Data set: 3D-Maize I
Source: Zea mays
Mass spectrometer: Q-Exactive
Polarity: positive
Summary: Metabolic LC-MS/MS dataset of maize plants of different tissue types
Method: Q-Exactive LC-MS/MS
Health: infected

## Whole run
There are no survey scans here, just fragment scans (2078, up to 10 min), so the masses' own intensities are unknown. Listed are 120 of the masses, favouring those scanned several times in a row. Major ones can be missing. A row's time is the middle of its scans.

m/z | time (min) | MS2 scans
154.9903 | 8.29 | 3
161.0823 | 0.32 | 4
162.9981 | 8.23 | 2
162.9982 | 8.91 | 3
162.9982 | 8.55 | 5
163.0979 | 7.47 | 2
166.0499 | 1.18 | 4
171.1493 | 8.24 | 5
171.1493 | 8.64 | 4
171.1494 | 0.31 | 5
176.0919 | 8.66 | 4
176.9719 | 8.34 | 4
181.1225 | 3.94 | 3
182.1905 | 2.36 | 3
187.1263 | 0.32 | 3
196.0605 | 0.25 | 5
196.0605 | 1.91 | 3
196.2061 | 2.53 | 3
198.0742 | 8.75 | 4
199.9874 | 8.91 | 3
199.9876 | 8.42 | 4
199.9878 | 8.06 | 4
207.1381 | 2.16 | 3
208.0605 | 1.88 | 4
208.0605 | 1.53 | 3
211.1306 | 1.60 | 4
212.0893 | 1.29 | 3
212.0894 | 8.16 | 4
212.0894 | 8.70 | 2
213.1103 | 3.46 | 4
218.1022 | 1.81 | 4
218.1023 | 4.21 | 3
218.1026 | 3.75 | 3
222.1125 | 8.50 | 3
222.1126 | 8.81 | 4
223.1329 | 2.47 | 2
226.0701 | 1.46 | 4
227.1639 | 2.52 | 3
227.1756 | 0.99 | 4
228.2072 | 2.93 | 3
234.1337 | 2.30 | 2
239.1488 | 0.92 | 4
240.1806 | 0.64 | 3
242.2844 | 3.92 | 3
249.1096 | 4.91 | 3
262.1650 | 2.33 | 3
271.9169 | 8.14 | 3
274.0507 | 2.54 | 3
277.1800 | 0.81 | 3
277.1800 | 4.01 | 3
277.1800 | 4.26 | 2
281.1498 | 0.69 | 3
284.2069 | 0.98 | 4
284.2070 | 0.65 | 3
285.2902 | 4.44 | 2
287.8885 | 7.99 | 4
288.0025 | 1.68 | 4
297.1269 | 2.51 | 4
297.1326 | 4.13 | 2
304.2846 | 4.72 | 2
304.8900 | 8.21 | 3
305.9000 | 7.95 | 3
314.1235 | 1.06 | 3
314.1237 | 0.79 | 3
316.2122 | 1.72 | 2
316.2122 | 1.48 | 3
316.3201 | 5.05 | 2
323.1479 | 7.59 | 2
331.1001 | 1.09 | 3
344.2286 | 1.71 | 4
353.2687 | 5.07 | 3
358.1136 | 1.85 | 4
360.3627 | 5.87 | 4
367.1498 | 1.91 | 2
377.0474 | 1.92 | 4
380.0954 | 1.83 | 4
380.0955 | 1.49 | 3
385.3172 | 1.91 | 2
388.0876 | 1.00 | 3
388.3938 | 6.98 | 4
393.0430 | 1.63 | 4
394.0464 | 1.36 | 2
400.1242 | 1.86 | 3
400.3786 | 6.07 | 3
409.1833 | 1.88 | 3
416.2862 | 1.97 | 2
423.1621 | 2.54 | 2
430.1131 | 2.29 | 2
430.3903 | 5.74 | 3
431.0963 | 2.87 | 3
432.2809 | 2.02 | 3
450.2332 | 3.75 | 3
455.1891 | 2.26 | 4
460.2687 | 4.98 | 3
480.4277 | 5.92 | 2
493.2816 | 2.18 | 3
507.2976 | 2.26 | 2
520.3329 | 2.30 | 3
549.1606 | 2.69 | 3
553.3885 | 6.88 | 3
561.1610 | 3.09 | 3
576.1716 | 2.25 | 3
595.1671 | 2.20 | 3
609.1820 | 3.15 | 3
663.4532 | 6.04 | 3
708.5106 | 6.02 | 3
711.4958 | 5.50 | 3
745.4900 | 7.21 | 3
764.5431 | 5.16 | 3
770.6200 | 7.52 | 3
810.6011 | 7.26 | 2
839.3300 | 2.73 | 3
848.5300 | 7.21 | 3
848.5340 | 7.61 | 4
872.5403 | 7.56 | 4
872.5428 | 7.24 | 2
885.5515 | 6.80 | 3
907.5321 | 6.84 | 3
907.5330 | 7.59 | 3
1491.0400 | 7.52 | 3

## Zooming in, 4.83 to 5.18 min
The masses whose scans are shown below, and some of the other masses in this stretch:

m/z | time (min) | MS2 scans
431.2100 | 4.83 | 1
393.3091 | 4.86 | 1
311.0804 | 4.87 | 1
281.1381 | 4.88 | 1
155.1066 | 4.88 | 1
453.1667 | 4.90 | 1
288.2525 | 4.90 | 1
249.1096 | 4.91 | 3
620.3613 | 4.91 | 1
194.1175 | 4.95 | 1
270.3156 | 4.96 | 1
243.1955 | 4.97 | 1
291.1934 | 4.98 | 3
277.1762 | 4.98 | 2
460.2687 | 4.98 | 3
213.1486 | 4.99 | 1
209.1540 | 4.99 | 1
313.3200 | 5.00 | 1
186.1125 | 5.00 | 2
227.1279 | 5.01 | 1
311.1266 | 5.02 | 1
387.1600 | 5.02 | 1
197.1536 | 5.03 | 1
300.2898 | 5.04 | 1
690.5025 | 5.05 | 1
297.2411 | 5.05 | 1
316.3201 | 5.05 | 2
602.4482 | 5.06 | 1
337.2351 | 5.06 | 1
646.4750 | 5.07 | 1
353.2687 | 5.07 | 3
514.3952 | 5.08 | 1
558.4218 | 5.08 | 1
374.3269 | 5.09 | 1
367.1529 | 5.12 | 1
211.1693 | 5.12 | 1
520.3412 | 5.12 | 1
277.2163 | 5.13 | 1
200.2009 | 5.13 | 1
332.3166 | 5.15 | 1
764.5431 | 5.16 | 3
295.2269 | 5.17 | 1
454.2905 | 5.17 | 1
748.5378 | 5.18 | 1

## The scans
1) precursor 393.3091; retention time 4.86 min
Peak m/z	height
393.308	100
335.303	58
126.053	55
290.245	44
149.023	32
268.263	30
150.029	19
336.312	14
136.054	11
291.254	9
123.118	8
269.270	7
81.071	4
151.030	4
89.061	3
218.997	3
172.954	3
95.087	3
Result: [M+Na]+ of C21H42N2O3; probably Myristamidopropyl betaine, CCCCCCCCCCCCCC(=O)NCCC[N+](C)(C)CC(=O)[O-] or a near isomer. Class: Carboxylic acids and derivatives.
Peak assignments:
  81.071: C6H9+
  126.053: C4H9NNaO2+
  268.263: C17H34NO+
  290.245: C17H33NNaO+
  335.303: C19H40N2NaO+ (C2H2O2 lost)
  393.308: C21H42N2NaO3+ precursor

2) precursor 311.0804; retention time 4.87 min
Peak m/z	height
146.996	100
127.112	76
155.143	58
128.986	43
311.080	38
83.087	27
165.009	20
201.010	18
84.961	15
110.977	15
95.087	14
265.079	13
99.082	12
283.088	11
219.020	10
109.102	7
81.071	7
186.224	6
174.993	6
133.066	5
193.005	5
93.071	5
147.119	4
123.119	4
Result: By mass alone: 109.102 C8H13+, 81.071 C6H9+. No formula scored well. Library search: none.

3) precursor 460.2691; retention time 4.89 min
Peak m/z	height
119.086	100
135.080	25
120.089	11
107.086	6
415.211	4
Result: C26H38NO6+; most likely C26H34O6 as [M+NH4]+. No structure assigned. A better scan would help confirm this.
Peak assignments:
  107.086: C8H11+
  119.086: C9H11+
  135.080: C9H11O+
  415.211: C24H31O6+ (C2H7N lost)

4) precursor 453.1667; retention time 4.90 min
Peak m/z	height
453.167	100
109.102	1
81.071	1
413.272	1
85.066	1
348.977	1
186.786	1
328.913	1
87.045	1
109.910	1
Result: Best ion formula, uncertain: C24H30KO6+. A better scan would help confirm this.

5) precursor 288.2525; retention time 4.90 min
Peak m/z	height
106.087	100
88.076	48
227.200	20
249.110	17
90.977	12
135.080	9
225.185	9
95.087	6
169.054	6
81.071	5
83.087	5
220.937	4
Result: [M+H]+ of C16H33NO3; a weak lead is Lauryl diethanolamide, CCCCCCCCCCCC(=O)N(CCO)CCO or something close to it.
Peak assignments:
  88.076: C4H10NO+
  106.087: C4H12NO2+
  135.080: C9H11O+
  225.185: C14H25O2+
  227.200: C14H27O2+ (C2H7NO lost)

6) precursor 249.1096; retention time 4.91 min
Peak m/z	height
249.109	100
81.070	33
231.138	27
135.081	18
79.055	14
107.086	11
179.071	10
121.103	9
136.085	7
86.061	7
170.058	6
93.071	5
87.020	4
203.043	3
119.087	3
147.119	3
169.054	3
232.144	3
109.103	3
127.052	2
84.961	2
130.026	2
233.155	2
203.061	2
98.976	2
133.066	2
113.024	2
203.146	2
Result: Best ion formula, uncertain: C12H18NaO4+. A better scan would help confirm this.
Peak assignments:
  79.055: C6H7+
  81.070: C6H9+
  93.071: C7H9+
  107.086: C8H11+
  113.024: C5H5O3+
  119.087: C9H11+
  135.081: C9H11O+
  170.058: C8H10O4+•
  179.071: C10H11O3+
  249.109: C12H18NaO4+ precursor

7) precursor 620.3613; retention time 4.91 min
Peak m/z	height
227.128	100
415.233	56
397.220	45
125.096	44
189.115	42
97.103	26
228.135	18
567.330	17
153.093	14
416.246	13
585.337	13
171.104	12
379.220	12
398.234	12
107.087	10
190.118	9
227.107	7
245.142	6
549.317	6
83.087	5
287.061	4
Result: Best ion formula, uncertain: C30H54NO12+. A better scan would help confirm this.
Peak assignments:
  83.087: C6H11+
  107.087: C8H11+
  125.096: C8H13O+
  189.115: C12H15NO+•
  227.107: C15H15O2+
  227.128: C12H19O4+
  287.061: C8H15O11+
  415.233: C21H35O8+

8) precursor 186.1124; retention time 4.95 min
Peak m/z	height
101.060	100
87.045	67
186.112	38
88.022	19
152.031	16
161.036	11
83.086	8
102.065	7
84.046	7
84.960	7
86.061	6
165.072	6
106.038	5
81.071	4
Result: Best ion formula, uncertain: C9H16NO3+.
Peak assignments:
  83.086: C6H11+
  86.061: C4H8NO+
  87.045: C4H7O2+ (C5H9NO lost)
  101.060: C5H9O2+ (C4H7NO lost)
  186.112: C9H16NO3+ precursor

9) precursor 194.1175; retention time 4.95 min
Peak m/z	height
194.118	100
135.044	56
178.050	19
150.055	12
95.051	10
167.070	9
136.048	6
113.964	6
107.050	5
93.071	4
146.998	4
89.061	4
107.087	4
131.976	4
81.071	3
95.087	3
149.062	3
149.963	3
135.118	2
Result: C11H16NO2+; most likely C11H15NO2 as [M+H]+. No structure assigned. A better scan would help confirm this.
Peak assignments:
  107.050: C7H7O+ (C4H9NO lost)
  135.044: C8H7O2+ (C3H9N lost)
  150.055: C8H8NO2+ (C3H8 lost)
  194.118: C11H16NO2+ precursor

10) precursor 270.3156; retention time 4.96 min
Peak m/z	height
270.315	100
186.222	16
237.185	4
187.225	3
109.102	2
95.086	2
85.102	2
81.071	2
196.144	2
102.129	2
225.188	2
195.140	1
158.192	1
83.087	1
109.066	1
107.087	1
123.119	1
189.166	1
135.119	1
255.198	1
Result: The ion is C18H40N+.

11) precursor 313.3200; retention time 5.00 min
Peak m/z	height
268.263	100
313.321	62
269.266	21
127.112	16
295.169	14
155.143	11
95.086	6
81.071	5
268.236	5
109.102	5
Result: Losses from the precursor: C2H7N to 268.263. By mass alone: 95.086 C7H11+. Formula candidates: C19H41N2O+ 0.18. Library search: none.

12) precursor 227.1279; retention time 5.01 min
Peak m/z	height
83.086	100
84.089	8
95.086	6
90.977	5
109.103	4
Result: [M+H]+ of C12H18O4; a weak lead is 1,6-Bis(acryloyloxy)hexane, C=CC(=O)OCCCCCCOC(=O)C=C or something close to it.
Candidates for C12H18O4 [M+H]+, with the chance of each:
  1,6-Bis(acryloyloxy)hexane, C=CC(=O)OCCCCCCOC(=O)C=C: 0.47
  (3-methyl-5-prop-2-enoyloxypentyl) prop-2-enoate, C=CC(=O)OCCC(C)CCOC(=O)C=C: 0.08
  5-prop-2-enoyloxyhexyl prop-2-enoate, C=CC(=O)OCCCCC(C)OC(=O)C=C: 0.04
  2-prop-2-enoyloxyhexyl prop-2-enoate, C=CC(=O)OCC(CCCC)OC(=O)C=C: 0.04
  none of these: 0.37
Peak assignments:
  83.086: C6H11+
  95.086: C7H11+

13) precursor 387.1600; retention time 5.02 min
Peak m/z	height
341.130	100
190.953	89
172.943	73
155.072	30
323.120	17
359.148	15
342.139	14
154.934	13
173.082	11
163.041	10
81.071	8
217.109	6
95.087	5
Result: Losses from the precursor: CH3NO to 342.139. By mass alone: 95.087 C7H11+, 81.071 C6H9+. No formula scored well. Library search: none.

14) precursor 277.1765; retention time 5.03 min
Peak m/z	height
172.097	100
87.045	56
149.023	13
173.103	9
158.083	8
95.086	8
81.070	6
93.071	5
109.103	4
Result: Best ion formula, uncertain: C12H25N2O5+. A better scan would help confirm this.
Peak assignments:
  81.070: C6H9+
  87.045: C4H7O2+
  95.086: C7H11+
  149.023: C8H5O3+
  172.097: C8H14NO3+

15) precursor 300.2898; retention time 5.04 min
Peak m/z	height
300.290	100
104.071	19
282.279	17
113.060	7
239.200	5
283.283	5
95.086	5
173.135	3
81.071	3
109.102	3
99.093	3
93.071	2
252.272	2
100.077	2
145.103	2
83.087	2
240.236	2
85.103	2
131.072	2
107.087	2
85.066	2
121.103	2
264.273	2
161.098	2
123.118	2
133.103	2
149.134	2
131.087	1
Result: The ion is C18H38NO2+.
Peak assignments:
  81.071: C6H9+
  93.071: C7H9+
  95.086: C7H11+
  104.071: C4H10NO2+
  109.102: C8H13+
  113.060: C6H9O2+
  282.279: C18H36NO+ (H2O lost)
  300.290: C18H38NO2+ precursor

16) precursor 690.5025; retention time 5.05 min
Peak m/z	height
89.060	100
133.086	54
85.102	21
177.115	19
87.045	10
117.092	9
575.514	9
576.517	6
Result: [M+NH4]+ of C33H68O13; best candidate, uncertain: CCCCCCCCCOCCOCCOCCOCCOCCOCCOCCOCCOCCOCCOCCOCCO.
Candidates for C33H68O13 [M+NH4]+, with the chance of each:
  CCCCCCCCCOCCOCCOCCOCCOCCOCCOCCOCCOCCOCCOCCOCCO: 0.50
  none of these: 0.50
Peak assignments:
  85.102: C6H13+
  89.060: C4H9O2+
  133.086: C6H13O3+
  177.115: C11H15NO+•

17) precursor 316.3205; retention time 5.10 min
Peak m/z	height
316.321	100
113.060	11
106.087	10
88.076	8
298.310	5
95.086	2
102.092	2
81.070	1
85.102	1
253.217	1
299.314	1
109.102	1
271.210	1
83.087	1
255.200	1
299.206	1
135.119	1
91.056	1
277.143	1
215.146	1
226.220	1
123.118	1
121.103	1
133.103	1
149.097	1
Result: The ion is C19H42NO2+.
Peak assignments:
  81.070: C6H9+
  85.102: C6H13+
  95.086: C7H11+
  109.102: C8H13+
  298.310: C19H40NO+ (H2O lost)
  316.321: C19H42NO2+ precursor

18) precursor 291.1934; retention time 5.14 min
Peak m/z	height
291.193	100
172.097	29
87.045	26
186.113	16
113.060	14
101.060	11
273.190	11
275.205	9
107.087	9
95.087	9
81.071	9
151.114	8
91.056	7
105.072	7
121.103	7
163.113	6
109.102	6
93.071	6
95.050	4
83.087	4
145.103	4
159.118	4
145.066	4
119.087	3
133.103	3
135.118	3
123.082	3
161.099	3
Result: By mass alone: 113.060 C6H9O2+, 109.102 C8H13+, 101.060 C5H9O2+, 95.050 C6H7O+, 93.071 C7H9+, 87.045 C4H7O2+, 83.087 C6H11+. No formula scored well. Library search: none.

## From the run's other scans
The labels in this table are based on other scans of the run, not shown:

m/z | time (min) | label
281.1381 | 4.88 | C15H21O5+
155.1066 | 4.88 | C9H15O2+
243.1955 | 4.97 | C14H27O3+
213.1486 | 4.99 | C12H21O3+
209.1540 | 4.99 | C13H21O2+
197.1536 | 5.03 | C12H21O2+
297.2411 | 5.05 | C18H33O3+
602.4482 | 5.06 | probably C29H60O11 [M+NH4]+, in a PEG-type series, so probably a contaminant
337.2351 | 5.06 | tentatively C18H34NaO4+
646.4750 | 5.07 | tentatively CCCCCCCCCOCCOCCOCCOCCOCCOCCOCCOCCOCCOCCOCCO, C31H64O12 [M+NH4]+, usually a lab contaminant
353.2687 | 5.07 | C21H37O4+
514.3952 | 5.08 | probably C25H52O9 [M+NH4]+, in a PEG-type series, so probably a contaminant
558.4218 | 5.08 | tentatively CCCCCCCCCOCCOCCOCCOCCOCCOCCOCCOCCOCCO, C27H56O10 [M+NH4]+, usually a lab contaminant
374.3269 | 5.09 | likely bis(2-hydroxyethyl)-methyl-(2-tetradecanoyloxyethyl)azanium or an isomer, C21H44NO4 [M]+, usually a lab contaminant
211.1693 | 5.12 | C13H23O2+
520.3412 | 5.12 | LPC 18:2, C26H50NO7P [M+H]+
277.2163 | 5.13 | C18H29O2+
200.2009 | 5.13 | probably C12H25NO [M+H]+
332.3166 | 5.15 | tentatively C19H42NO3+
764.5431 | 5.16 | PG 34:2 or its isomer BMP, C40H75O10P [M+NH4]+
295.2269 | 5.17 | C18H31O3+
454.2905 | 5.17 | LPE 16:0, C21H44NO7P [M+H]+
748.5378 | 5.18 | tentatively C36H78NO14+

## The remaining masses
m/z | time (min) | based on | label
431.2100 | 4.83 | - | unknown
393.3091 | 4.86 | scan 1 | likely Myristamidopropyl betaine or an isomer, C21H42N2O3 [M+Na]+, usually a lab contaminant
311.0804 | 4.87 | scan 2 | unknown
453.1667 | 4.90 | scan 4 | tentatively C24H30KO6+
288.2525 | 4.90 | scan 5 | tentatively Lauryl diethanolamide or an isomer, C16H33NO3 [M+H]+, usually a lab contaminant
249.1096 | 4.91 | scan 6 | tentatively C12H18NaO4+
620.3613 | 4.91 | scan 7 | tentatively C30H54NO12+
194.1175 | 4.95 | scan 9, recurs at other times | probably C11H15NO2 [M+H]+ (perhaps background, or a peak's tail)
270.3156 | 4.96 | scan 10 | probably C18H40N+
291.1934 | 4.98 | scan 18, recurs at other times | unknown (perhaps background, or a peak's tail)
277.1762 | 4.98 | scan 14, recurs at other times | tentatively C12H25N2O5+ (perhaps background, or a peak's tail)
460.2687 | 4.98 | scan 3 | probably C26H34O6 [M+NH4]+
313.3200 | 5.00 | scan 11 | unknown
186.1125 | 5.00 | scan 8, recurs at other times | tentatively C9H16NO3+ (perhaps background, or a peak's tail)
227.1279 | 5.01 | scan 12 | tentatively 1,6-Bis(acryloyloxy)hexane or an isomer, C12H18O4 [M+H]+, usually a lab contaminant
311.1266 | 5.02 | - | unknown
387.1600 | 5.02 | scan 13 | unknown
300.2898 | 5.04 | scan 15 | C18H38NO2+
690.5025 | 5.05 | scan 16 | tentatively CCCCCCCCCOCCOCCOCCOCCOCCOCCOCCOCCOCCOCCOCCOCCO, C33H68O13 [M+NH4]+, usually a lab contaminant
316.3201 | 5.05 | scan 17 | C19H42NO2+
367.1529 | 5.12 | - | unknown